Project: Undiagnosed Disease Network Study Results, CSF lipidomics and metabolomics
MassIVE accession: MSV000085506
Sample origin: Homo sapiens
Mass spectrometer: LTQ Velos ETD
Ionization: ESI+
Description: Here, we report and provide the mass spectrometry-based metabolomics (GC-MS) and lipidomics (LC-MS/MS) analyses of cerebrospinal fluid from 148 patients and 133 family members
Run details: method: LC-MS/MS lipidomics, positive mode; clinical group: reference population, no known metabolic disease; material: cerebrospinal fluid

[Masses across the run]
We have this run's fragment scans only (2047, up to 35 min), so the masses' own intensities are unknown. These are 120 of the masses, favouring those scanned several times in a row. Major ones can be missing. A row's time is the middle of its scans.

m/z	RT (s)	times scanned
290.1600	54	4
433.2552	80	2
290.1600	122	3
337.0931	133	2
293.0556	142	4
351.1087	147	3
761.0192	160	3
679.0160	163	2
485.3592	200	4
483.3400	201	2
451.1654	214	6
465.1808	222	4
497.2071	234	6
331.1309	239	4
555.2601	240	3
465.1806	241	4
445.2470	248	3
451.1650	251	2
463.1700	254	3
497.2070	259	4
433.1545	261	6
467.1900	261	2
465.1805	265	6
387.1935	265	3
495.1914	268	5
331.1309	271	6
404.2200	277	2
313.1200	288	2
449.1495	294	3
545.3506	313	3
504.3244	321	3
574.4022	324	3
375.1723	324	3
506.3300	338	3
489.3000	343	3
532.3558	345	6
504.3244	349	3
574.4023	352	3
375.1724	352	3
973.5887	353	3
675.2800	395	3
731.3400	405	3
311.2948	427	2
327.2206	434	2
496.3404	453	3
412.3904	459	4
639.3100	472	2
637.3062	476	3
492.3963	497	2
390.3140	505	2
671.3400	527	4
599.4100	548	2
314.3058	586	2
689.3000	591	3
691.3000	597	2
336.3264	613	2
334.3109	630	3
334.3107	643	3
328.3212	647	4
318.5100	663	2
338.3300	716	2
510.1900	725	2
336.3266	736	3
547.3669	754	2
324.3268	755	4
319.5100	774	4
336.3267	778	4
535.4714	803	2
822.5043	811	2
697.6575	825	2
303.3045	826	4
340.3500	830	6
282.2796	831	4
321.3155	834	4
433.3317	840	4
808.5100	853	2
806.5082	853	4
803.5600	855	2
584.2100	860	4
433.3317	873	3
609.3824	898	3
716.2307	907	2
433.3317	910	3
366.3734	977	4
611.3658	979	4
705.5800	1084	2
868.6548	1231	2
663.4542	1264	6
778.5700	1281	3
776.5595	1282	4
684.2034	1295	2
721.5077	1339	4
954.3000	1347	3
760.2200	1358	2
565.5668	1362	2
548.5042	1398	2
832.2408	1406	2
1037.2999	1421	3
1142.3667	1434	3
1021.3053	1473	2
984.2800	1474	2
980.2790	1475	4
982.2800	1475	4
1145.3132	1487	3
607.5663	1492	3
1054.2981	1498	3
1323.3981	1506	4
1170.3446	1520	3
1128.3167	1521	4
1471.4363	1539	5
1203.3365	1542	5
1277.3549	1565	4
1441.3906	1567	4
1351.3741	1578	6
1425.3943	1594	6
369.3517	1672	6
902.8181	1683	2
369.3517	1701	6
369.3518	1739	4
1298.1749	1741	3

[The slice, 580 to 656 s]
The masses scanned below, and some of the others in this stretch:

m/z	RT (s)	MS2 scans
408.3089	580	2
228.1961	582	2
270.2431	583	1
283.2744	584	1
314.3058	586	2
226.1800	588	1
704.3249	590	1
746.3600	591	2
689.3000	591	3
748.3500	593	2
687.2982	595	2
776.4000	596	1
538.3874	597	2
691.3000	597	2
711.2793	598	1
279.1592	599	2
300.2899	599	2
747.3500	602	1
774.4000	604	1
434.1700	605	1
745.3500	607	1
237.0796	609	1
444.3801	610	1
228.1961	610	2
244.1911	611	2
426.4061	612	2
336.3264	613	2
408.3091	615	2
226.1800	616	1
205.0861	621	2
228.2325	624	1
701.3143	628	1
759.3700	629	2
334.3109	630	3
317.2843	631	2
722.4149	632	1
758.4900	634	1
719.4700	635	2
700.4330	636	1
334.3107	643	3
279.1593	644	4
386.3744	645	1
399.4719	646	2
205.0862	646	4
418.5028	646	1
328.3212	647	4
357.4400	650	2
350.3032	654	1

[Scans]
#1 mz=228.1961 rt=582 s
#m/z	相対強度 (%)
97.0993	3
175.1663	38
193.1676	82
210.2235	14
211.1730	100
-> Composition C13H26NO2+; not identified further. A better scan would help confirm this. Some main peaks are unassigned, so the spectrum may be mixed.

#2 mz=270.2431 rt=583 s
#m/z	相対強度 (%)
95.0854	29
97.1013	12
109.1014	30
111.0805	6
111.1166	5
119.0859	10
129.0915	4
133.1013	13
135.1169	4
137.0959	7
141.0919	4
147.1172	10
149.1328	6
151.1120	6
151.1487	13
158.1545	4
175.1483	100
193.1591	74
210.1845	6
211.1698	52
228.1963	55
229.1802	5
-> Composition C16H32NO2+; not identified further. (p = 0.99)

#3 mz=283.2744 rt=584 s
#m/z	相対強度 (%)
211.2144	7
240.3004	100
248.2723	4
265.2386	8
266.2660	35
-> Ion formula probably C17H35N2O+. A better scan would help confirm this. Some main peaks are unassigned, so the spectrum may be mixed.

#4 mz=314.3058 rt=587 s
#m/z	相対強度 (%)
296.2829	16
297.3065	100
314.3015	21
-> Composition C19H40NO2+; not identified further. A better scan would help confirm this. Some main peaks are unassigned, so the spectrum may be mixed.

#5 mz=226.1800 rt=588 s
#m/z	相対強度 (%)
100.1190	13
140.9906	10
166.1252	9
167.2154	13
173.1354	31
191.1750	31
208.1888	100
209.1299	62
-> Composition C13H24NO2+; not identified further. A better scan would help confirm this. Some main peaks are unassigned, so the spectrum may be mixed.

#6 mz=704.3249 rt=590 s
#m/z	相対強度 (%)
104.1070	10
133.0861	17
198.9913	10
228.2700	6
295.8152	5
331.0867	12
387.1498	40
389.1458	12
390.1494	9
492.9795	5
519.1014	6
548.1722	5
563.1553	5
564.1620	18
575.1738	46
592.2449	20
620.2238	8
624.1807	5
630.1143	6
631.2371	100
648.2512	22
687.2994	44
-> Neutral losses: NH3 to 687.2994. By mass alone: 133.0861 C6H13O3+, 104.1070 C5H14NO+. Commonly read as 133.0861 (polyethylene glycol unit), though other structures fit.

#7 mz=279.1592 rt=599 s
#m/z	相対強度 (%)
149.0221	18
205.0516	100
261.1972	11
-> Composition C16H23O4+; not identified further. A better scan would help confirm this. Some main peaks are unassigned, so the spectrum may be mixed.

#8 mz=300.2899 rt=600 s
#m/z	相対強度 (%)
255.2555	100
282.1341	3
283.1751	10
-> Composition C18H38NO2+; not identified further. (p = 0.99)

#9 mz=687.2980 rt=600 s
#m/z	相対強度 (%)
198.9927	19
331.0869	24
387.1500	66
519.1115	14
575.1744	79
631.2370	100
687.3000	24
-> Neutral losses: C4H8 to 631.2370. Candidate ion formulas, none certain: C27H53NaO16P+ 0.10.

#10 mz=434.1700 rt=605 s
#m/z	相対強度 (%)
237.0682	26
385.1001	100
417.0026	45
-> Ion formula probably C22H26F2N3O2S+. A better scan would help confirm this. Some main peaks are unassigned, so the spectrum may be mixed.

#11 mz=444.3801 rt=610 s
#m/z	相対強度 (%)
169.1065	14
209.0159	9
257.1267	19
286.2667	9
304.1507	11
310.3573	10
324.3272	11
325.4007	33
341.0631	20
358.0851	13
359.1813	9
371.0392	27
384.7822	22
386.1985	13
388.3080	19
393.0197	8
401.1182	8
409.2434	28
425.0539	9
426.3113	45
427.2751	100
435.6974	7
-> Reads as siloxane background ion. A better scan would help confirm this. (p = 0.93)

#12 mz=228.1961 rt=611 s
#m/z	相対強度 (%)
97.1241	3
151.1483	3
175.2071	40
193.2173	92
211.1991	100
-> Ion formula probably C13H26NO2+. A better scan would help confirm this. Some main peaks are unassigned, so the spectrum may be mixed.

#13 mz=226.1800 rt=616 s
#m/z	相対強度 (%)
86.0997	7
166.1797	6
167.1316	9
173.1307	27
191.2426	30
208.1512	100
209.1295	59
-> Composition C13H24NO2+; not identified further. A better scan would help confirm this. Some main peaks are unassigned, so the spectrum may be mixed.

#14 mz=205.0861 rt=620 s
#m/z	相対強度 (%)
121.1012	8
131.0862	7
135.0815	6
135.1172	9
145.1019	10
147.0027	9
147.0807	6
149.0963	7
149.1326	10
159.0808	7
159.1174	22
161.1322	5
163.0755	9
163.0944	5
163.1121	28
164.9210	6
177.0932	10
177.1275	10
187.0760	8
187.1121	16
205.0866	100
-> Neutral losses: H2O to 187.0760, C2H2O to 163.0755, CH2O2 to 159.0808, C2H2O3 to 131.0862. Ion formula probably C12H13O3+. A better scan would help confirm this.

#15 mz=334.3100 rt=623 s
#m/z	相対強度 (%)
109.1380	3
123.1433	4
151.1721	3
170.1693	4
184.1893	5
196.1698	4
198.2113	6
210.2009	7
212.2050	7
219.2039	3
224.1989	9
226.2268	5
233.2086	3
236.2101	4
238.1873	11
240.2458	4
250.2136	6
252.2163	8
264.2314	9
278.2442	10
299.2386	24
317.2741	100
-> Ion formula probably C22H40NO+. A better scan would help confirm this.

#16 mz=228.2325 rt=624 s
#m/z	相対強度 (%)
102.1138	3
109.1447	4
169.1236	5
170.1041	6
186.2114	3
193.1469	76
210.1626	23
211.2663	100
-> Ion formula probably C14H30NO+. A better scan would help confirm this. Some main peaks are unassigned, so the spectrum may be mixed.

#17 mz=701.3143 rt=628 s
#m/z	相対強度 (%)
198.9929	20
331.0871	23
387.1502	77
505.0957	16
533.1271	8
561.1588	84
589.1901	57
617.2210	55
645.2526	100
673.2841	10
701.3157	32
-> Neutral losses: C4H8 to 645.2526. Candidate ion formulas, none certain: C35H50NaO13+ 0.56. If right, neutral C35H50O13, [M+Na]+.

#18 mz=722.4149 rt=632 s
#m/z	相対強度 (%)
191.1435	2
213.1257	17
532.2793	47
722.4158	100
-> [M+Na]+ of C42H57N3O6; best candidate, uncertain: Antioxidant TH-1790, Cc1cc(C(C)(C)C)c(O)c(C)c1Cn1c(=O)n(Cc2c(C)cc(C(C)(C)C)c(O)c2C)c(=O)n(Cc2c(C)cc(C(C)(C)C)c(O)c2C)c1=O. (p = 0.57). Class: Benzene and substituted derivatives.
Structure candidates for C42H57N3O6 [M+Na]+, most likely first: Antioxidant TH-1790, Cc1cc(C(C)(C)C)c(O)c(C)c1Cn1c(=O)n(Cc2c(C)cc(C(C)(C)C)c(O)c2C)c(=O)n(Cc2c(C)cc(C(C)(C)C)c(O)c2C)c1=O: 0.57 | CCc1cc(Cn2c(=O)n(Cc3cc(CC)c(O)c(C(C)(C)C)c3)c(=O)n(Cc3cc(CC)c(O)c(C(C)(C)C)c3)c2=O)cc(C(C)(C)C)c1O: 0.04 | CC(C)c1cc(Cn2c(=O)n(Cc3cc(C(C)C)c(O)c(C(C)C)c3)c(=O)n(Cc3cc(C(C)C)c(O)c(C(C)C)c3)c2=O)cc(C(C)C)c1O: 0.04 | other: 0.35

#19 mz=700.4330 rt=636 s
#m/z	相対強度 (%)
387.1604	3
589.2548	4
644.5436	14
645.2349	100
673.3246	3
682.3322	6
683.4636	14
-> Comes out with scan 18, and together they fit one molecule, C42H57N3O6, as [M+Na]+ there and [M+H]+ here. The ion is then C42H58N3O6+.

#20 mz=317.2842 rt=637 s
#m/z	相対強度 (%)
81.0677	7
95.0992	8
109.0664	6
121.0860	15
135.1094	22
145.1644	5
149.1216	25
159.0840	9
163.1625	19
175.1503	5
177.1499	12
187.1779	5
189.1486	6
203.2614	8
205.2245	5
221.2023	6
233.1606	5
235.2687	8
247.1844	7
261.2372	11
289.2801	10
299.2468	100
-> Ion formula probably C22H37O+. A better scan would help confirm this. Some main peaks are unassigned, so the spectrum may be mixed.

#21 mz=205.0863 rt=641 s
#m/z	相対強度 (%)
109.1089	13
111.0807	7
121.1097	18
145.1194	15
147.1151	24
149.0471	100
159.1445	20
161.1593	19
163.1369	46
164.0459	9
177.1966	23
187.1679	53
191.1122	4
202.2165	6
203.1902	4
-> Ion formula probably C12H13O3+. A better scan would help confirm this. Some main peaks are unassigned, so the spectrum may be mixed.

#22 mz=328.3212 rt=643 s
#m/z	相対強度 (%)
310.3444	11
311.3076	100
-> Composition C20H42NO2+; not identified further. Some main peaks are unassigned, so the spectrum may be mixed.

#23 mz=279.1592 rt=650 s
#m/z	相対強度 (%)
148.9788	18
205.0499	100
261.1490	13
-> Neutral losses: H2O to 261.1490. Composition C16H23O4+; not identified further. A better scan would help confirm this. Some main peaks are unassigned, so the spectrum may be mixed.

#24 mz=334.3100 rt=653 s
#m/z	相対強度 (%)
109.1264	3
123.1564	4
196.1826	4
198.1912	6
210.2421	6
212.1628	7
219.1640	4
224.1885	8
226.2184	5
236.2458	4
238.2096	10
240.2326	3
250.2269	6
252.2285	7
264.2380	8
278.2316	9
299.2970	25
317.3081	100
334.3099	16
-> Ion formula probably C22H40NO+. (p = 0.61)

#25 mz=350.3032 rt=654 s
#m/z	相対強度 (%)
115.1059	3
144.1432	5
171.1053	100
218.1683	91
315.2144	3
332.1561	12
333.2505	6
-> Composition C20H41NNaO2+; not identified further. Another ion of the same compound would help confirm this.

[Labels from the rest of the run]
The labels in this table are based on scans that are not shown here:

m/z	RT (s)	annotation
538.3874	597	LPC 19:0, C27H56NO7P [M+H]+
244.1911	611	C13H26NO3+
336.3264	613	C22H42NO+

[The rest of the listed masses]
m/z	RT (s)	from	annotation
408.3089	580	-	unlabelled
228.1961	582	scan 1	probably C13H26NO2+ (the spectrum may be mixed)
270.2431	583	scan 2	C16H32NO2+
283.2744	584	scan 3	tentatively C17H35N2O+ (the spectrum may be mixed)
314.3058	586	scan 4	probably C19H40NO2+ (the spectrum may be mixed)
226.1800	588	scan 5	probably C13H24NO2+ (the spectrum may be mixed)
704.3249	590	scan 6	unlabelled
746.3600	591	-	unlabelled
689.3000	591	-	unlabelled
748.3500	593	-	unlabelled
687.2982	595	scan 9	unlabelled
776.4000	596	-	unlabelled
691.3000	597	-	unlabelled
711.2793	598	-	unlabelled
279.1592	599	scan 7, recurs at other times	probably C16H23O4+ (the spectrum may be mixed) (perhaps background, or a peak's tail)
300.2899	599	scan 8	C18H38NO2+
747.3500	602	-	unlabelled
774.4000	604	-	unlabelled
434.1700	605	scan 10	tentatively C22H26F2N3O2S+ (the spectrum may be mixed)
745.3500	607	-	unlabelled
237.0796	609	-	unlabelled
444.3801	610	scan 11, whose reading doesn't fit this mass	unlabelled
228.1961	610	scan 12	tentatively C13H26NO2+ (the spectrum may be mixed)
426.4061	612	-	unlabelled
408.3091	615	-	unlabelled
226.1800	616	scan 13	probably C13H24NO2+ (the spectrum may be mixed)
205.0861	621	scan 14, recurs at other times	tentatively C12H13O3+ (perhaps background, or a peak's tail)
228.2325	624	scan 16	tentatively C14H30NO+ (the spectrum may be mixed)
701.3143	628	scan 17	unlabelled
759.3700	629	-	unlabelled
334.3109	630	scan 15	tentatively C22H40NO+
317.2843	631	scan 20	tentatively C22H37O+ (the spectrum may be mixed)
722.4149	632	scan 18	tentatively Antioxidant TH-1790, C42H57N3O6 [M+Na]+, usually a lab contaminant
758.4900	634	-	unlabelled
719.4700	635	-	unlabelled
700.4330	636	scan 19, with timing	probably [M+H]+ of the molecule that gives 722.4149 (tentatively Antioxidant TH-1790), usually a lab contaminant
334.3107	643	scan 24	tentatively C22H40NO+
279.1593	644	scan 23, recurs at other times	probably C16H23O4+ (the spectrum may be mixed) (perhaps background, or a peak's tail)
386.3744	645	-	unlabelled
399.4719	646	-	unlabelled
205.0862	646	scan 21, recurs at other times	tentatively C12H13O3+ (the spectrum may be mixed) (perhaps background, or a peak's tail)
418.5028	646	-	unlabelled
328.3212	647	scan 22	probably C20H42NO2+ (the spectrum may be mixed)
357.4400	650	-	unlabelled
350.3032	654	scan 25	probably C20H41NNaO2+

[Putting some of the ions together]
- At 632 s, 2 masses probably come from one molecule, tentatively Antioxidant TH-1790 (C42H57N3O6), usually a lab contaminant: 722.4149 [M+Na]+ and 700.4330 [M+H]+.